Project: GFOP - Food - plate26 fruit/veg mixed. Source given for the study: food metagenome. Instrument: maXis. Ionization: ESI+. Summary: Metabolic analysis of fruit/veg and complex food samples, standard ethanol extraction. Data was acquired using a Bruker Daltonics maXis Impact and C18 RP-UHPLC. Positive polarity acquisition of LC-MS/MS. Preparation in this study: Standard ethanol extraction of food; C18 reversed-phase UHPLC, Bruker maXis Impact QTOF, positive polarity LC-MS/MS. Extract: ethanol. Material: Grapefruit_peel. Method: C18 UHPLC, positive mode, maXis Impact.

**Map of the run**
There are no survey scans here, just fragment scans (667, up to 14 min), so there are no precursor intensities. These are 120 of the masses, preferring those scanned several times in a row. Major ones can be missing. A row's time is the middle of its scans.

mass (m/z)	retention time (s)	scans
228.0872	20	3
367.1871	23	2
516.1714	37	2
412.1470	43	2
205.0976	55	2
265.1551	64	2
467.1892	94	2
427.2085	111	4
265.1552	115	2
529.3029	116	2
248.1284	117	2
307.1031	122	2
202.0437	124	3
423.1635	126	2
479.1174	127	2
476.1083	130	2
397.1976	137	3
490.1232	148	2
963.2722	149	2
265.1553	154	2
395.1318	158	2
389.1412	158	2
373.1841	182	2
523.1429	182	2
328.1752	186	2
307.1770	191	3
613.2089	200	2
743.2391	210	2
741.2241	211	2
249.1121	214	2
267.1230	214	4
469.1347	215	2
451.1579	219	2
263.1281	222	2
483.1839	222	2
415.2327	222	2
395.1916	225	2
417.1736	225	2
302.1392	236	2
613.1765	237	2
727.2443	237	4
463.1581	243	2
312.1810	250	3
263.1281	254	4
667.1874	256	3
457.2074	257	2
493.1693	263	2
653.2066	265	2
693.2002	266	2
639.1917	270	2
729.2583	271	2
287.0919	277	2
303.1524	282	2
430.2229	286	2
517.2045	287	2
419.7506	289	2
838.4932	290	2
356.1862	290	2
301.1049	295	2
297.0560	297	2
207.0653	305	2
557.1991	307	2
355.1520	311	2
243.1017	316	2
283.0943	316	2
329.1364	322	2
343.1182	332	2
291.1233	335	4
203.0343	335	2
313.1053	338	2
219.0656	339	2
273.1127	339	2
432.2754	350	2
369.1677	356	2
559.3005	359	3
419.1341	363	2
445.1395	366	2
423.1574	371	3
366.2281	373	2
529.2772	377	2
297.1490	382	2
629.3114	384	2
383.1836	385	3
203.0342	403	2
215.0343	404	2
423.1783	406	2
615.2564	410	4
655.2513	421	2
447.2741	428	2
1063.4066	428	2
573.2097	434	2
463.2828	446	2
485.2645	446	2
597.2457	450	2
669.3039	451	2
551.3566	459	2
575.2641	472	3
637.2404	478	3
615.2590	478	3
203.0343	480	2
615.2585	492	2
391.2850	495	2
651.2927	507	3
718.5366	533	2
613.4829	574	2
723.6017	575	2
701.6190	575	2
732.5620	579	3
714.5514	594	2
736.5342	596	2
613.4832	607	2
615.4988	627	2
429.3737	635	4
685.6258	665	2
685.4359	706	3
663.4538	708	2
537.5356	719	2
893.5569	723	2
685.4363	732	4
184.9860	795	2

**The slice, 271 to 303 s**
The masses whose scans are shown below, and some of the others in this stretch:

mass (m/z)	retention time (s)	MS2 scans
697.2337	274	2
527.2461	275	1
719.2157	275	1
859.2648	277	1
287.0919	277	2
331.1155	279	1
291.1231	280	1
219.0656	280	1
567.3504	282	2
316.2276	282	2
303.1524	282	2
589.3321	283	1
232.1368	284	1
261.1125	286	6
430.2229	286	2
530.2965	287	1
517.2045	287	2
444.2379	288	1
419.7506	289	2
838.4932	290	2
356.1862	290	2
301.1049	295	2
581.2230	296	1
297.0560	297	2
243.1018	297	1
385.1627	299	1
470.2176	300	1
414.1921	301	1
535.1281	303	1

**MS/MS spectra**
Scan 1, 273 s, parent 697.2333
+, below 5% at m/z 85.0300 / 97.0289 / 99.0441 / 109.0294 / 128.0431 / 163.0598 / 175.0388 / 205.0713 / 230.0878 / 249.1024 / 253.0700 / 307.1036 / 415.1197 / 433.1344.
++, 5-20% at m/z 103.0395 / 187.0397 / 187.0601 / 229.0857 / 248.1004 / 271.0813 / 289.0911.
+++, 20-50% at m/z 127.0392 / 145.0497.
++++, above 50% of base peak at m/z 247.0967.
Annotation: Fragment formulas: 271.0813 C12H15O7+, 247.0967 C14H15O4+, 229.0857 C14H13O3+, 145.0497 C6H9O4+, 127.0392 C6H7O3+, 103.0395 C4H7O3+. Ion formula C32H41O17+; adduct and structure open.

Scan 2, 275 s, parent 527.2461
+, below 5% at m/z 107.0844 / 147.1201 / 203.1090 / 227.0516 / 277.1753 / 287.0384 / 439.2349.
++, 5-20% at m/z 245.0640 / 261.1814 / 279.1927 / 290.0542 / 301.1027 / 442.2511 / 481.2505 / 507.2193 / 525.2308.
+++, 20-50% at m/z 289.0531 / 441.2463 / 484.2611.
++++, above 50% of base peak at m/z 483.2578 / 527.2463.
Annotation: Fragment formulas: 483.2578 C23H40NaO9+, 441.2463 C21H38NaO8+, 289.0531 C9H14NaO9+, 287.0384 C9H12NaO9+, 279.1927 C15H28NaO3+, 245.0640 C8H14NaO7+. Likely formula C24H40O11 ([M+Na]+, ion C24H40NaO11+). Likely class: Prenol lipids.

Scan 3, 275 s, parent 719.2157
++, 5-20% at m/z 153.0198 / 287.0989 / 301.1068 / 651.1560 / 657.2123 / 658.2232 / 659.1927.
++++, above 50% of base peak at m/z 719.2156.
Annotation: Ion formula C32H40NaO17+; adduct and structure open. This ion alone may not settle the call.

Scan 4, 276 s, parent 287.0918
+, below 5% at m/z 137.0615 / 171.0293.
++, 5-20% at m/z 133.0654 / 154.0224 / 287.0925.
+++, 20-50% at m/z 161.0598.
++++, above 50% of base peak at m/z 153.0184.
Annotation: Peaks explained: 161.0598 C10H9O2+, 153.0184 C7H5O4+. [M+H]+, C16H14O5, COc1ccc(C2CC(=O)c3c(O)cc(O)cc3O2)cc1, isosakuranetin [level 2]. Class: Phenylpropanoids and polyketides / Flavonoids.

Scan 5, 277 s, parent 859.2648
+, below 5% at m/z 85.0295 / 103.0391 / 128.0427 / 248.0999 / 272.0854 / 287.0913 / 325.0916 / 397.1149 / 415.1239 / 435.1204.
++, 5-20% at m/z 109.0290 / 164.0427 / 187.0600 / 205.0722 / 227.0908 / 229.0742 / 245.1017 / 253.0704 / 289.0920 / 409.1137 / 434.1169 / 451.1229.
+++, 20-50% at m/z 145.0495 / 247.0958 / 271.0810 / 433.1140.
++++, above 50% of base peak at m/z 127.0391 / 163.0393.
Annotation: Small ions: 127.0391 C6H7O3+, 109.0290 C6H5O2+.

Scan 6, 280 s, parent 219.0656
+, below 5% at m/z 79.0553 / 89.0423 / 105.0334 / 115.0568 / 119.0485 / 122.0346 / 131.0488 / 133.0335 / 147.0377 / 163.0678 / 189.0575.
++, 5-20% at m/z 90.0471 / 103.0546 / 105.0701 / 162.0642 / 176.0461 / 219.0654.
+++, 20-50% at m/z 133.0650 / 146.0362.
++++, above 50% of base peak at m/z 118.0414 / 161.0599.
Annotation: Assigned ions: 161.0599 C10H9O2+, 133.0650 C9H9O+, 105.0701 C8H9+, 103.0546 C8H7+. Level 3: related to the [M+H]+ ion of Anhydrobrazilic Acid, COc1ccc2c(=O)c(CC(=O)O)coc2c1, with -O (-15.9949 Da). That gives C12H10O4 ([M+H]+). Reads as one oxygen fewer (a deoxy form). The link is tentative.

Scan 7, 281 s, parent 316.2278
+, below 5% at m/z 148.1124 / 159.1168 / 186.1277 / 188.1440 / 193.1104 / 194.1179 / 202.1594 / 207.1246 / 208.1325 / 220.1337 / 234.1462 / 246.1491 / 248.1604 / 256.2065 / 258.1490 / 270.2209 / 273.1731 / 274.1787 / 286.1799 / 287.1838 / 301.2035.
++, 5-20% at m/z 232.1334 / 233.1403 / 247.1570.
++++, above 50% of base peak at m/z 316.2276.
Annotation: Assigned ions: 286.1799 C18H24NO2+, 232.1334 C14H18NO2+, 194.1179 C11H16NO2+. Ion formula C20H30NO2+; adduct and structure open.

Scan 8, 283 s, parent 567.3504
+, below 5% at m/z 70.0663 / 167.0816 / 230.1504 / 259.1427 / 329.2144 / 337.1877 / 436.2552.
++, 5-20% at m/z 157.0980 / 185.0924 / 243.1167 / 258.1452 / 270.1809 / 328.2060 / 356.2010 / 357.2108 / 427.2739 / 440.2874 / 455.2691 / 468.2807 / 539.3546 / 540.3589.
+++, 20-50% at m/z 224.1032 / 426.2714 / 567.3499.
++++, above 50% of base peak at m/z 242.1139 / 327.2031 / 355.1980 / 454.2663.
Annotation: Fragments: 355.1980 C16H27N4O5+, 327.2031 C15H27N4O4+. Likely formula C27H46N6O7 ([M+H]+, ion C27H47N6O7+). Likely class: Carboxylic acids and derivatives.
Structure candidates for C27H46N6O7 [M+H]+, most likely first: Cyclo(glycylleucylvalylleucylprolylseryl), CC(C)CC1N=C(O)C(C(C)C)N=C(O)C(CC(C)C)N=C(O)CN=C(O)C(CO)N=C(O)C2CCCN2C1=O 9%; CCC(C)C1NC(=O)CNC(=O)C(CO)NC(=O)C2CCCN2C(=O)C(C(C)CC)NC(=O)C(C(C)C)NC1=O (in silico) 6%; other 85%

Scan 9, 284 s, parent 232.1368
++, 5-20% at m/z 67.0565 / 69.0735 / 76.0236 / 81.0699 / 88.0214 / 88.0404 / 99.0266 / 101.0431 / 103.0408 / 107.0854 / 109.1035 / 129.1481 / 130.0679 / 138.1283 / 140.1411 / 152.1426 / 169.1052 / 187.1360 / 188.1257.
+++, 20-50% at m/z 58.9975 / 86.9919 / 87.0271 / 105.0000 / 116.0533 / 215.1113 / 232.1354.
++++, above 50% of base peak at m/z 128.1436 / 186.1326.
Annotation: Tentative composition C11H22NO2S+. This spectrum alone may not be enough to confirm it.
Structure candidates for C11H21NO2S [M+H]+, most likely first: 2-heptyl-1,3-thiazolidine-4-carboxylic acid, CCCCCCCC1NC(C(=O)O)CS1 49%; other 51%

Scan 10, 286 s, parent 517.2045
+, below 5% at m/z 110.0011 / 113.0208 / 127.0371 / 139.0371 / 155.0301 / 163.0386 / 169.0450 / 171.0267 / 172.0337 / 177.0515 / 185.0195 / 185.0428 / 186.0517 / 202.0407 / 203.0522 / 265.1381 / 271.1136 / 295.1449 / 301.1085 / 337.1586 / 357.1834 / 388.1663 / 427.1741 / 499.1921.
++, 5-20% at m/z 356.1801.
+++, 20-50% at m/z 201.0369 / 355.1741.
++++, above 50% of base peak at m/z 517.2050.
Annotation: Assigned ions: 355.1741 C16H28NaO7+, 203.0522 C6H12NaO6+, 201.0369 C6H10NaO6+, 139.0371 C5H8NaO3+. Likely formula C25H34O10 ([M+Na]+, ion C25H34NaO10+).
Structure candidates for C25H34O10 [M+Na]+, most likely first: Diversoside, CC(=CCOc1ccc2ccc(=O)oc2c1)CCC(OC1OC(CO)C(O)C(O)C1O)C(C)(C)O 46%; CC(=CCOc1ccc2ccc(=O)oc2c1)CCC(O)C(C)(C)OC1OC(CO)C(O)C(O)C1O 6%; other 48%

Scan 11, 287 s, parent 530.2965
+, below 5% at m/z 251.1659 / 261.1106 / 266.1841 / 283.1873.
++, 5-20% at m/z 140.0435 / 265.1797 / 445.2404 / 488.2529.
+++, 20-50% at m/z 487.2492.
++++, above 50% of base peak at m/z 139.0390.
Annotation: Peaks explained: 265.1797 C16H25O3+, 139.0390 C7H7O3+. Tentative composition C26H44NO10+.

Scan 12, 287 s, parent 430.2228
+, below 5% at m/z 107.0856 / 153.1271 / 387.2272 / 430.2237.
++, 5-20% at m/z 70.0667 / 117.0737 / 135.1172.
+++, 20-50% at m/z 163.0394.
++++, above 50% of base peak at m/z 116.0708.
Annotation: Fragments: 163.0394 C9H7O3+, 135.1172 C10H15+, 116.0708 C5H10NO2+. Likely formula C24H31NO6 ([M+H]+, ion C24H32NO6+). Likely class: Carboxylic acids and derivatives.

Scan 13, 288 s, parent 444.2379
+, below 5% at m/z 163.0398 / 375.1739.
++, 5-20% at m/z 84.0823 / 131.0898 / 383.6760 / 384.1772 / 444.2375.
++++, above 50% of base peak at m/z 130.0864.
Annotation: Formula candidates: C25H34NO6+ 0.28. Small ions: 130.0864 C6H12NO2+.

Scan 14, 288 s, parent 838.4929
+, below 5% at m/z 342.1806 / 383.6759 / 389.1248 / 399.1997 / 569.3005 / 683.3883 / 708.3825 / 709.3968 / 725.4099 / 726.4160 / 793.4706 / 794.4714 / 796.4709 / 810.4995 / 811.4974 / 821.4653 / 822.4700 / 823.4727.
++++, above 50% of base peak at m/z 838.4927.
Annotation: Losses from the precursor: NH3 to 821.4653, CO to 810.4995, CH3NO to 793.4706.

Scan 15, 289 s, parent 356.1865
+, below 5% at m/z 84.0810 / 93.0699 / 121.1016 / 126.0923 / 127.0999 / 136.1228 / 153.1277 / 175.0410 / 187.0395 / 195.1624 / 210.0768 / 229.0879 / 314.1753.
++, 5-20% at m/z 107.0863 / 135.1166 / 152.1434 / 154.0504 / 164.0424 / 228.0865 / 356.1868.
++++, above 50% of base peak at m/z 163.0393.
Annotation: Fragment formulas: 163.0393 C9H7O3+, 152.1434 C10H18N+, 135.1166 C10H15+. Ion formula C21H26NO4+; adduct and structure open.

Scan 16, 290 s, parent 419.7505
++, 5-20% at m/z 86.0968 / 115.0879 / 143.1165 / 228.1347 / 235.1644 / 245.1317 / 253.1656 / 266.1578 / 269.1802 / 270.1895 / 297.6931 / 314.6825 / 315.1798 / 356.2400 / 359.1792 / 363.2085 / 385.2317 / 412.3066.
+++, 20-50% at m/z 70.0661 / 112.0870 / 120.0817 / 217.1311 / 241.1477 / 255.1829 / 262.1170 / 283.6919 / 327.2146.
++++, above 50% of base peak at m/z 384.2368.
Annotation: Small ions: 112.0870 C5H10N3+, 86.0968 C5H12N+.

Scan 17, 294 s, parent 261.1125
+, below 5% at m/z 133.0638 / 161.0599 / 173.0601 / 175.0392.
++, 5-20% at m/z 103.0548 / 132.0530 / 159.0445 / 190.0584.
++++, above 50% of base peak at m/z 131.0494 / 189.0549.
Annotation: Assigned product ions: 189.0549 C11H9O3+, 161.0599 C10H9O2+, 159.0445 C10H7O2+, 131.0494 C9H7O+, 103.0548 C8H7+. Likely formula C15H16O4 ([M+H]+, ion C15H17O4+). Likely class: Coumarins and derivatives.
Structure candidates, most likely first: Meranzin, COc1ccc2ccc(=O)oc2c1CC(O)C(C)(C)O as [M+H-H2O]+ 13%; Isomeranzin, COc1ccc2ccc(=O)oc2c1CC(=O)C(C)C as [M+H]+ 9%; Meranzin, COc1ccc2ccc(=O)oc2c1CC1OC1(C)C as [M+H]+ 8%; other 70%

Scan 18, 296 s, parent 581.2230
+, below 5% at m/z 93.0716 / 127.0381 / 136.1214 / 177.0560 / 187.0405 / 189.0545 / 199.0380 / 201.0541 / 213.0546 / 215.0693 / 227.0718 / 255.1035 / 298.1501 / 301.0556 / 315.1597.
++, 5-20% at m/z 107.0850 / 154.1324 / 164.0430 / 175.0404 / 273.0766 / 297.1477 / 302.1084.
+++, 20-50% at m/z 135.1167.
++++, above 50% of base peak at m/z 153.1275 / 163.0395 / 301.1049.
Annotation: Fragments: 273.0766 C15H13O5+, 201.0541 C12H9O3+, 163.0395 C9H7O3+, 153.1275 C10H17O+, 135.1167 C10H15+, 107.0850 C8H11+. Likely formula C28H36O13 ([M+H]+, ion C28H37O13+).

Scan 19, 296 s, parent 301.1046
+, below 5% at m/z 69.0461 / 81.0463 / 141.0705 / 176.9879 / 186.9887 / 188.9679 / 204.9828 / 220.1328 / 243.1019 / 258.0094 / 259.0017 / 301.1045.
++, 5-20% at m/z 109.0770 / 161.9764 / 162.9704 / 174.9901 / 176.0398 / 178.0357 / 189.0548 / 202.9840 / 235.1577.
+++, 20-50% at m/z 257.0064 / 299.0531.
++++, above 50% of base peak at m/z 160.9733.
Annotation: Ion formula C15H18NaO5+; adduct and structure open. A better scan would help confirm this. Much of the strong signal is not assigned to this ion.

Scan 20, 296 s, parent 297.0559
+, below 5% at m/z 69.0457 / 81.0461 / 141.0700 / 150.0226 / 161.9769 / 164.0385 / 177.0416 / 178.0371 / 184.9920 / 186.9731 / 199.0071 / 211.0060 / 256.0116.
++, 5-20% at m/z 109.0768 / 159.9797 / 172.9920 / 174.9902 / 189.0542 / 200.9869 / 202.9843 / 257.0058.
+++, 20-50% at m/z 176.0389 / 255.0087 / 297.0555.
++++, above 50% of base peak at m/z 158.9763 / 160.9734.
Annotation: Assigned product ions: 255.0087 C11H9Cl2N2O+, 158.9763 C7H5Cl2+. C14H14Cl2N2O, seen as [M+H]+; assigned to imazalil, C=CCOC(Cn1ccnc1)c1ccc(Cl)cc1Cl. Likely class: Benzene and substituted derivatives.
Structure candidates for C14H14Cl2N2O [M+H]+, most likely first: imazalil, C=CCOC(Cn1ccnc1)c1ccc(Cl)cc1Cl 100%; other 0%

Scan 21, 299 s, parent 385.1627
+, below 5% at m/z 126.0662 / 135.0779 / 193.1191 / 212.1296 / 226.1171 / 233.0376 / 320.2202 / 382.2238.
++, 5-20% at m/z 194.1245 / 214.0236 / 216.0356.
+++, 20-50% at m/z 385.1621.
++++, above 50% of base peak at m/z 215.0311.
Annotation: Likely formula C20H26O6 ([M+Na]+, ion C20H26NaO6+). Likely class: Coumarins and derivatives.
Structure candidates for C20H26O6 [M+Na]+, most likely first: COc1c(OCC=C(C)CCC(O)C(C)(C)O)ccc2ccc(=O)oc12 16%; COc1cc2ccc(=O)oc2cc1OCC=C(C)CCC(O)C(C)(C)O 5%; COc1cc2ccc(=O)oc2cc1OCC=C(C)C(O)CCC(C)(C)O 4%; other 75%

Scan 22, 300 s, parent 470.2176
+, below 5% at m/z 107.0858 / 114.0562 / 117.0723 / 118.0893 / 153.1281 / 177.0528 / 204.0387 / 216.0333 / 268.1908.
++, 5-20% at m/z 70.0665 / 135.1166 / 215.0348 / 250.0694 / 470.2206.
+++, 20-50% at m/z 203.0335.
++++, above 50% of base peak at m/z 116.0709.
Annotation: Assigned product ions: 215.0348 C12H7O4+, 203.0335 C11H7O4+, 135.1166 C10H15+, 116.0709 C5H10NO2+. Likely formula C26H31NO7 ([M+H]+, ion C26H32NO7+).

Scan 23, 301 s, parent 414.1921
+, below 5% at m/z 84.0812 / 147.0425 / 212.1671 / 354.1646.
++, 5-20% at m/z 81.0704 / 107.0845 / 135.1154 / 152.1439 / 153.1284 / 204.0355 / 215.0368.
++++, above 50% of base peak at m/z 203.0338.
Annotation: Assigned product ions: 203.0338 C11H7O4+, 152.1439 C10H18N+, 81.0704 C6H9+. Likely formula C23H24O6 ([M+NH4]+, ion C23H28NO6+).
Structure candidates for C23H24O6 [M+NH4]+, most likely first: CC(=O)OC(C=C(C)C)CC(C)=CCOc1c2ccoc2cc2oc(=O)ccc12 13%; other 87%

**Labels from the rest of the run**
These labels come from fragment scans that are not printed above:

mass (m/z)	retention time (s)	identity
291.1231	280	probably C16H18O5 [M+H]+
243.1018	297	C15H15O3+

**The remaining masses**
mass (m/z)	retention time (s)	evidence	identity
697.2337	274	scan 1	C32H41O17+
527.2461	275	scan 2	probably C24H40O11 [M+Na]+
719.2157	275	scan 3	probably C32H40NaO17+
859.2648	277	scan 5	unknown
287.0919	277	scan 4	putatively isosakuranetin, C16H14O5 [M+H]+
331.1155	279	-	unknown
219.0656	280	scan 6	probably C12H10O4 [M+H]+
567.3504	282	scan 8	probably C27H46N6O7 [M+H]+
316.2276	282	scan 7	C20H30NO2+
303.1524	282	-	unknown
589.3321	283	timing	probably [M+Na]+ of the molecule that gives 567.3504 (C27H46N6O7)
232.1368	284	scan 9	tentatively C11H22NO2S+
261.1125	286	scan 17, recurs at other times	probably C15H16O4 [M+H]+ (perhaps background, or a peak's tail)
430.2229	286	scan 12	probably C24H31NO6 [M+H]+
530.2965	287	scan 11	tentatively C26H44NO10+
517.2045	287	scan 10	probably C25H34O10 [M+Na]+
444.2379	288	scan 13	unknown
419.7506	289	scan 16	unknown
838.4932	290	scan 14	unknown
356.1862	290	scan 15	C21H26NO4+
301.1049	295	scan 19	probably C15H18NaO5+ (the spectrum may be mixed)
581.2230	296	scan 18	probably C28H36O13 [M+H]+
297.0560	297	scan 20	imazalil, C14H14Cl2N2O [M+H]+
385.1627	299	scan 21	probably C20H26O6 [M+Na]+
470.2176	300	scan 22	probably C26H31NO7 [M+H]+
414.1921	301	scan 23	probably C23H24O6 [M+NH4]+
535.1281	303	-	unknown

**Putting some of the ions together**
- At 282 s, 2 masses probably come from one molecule, C27H46N6O7: 567.3504 [M+H]+ and 589.3321 [M+Na]+.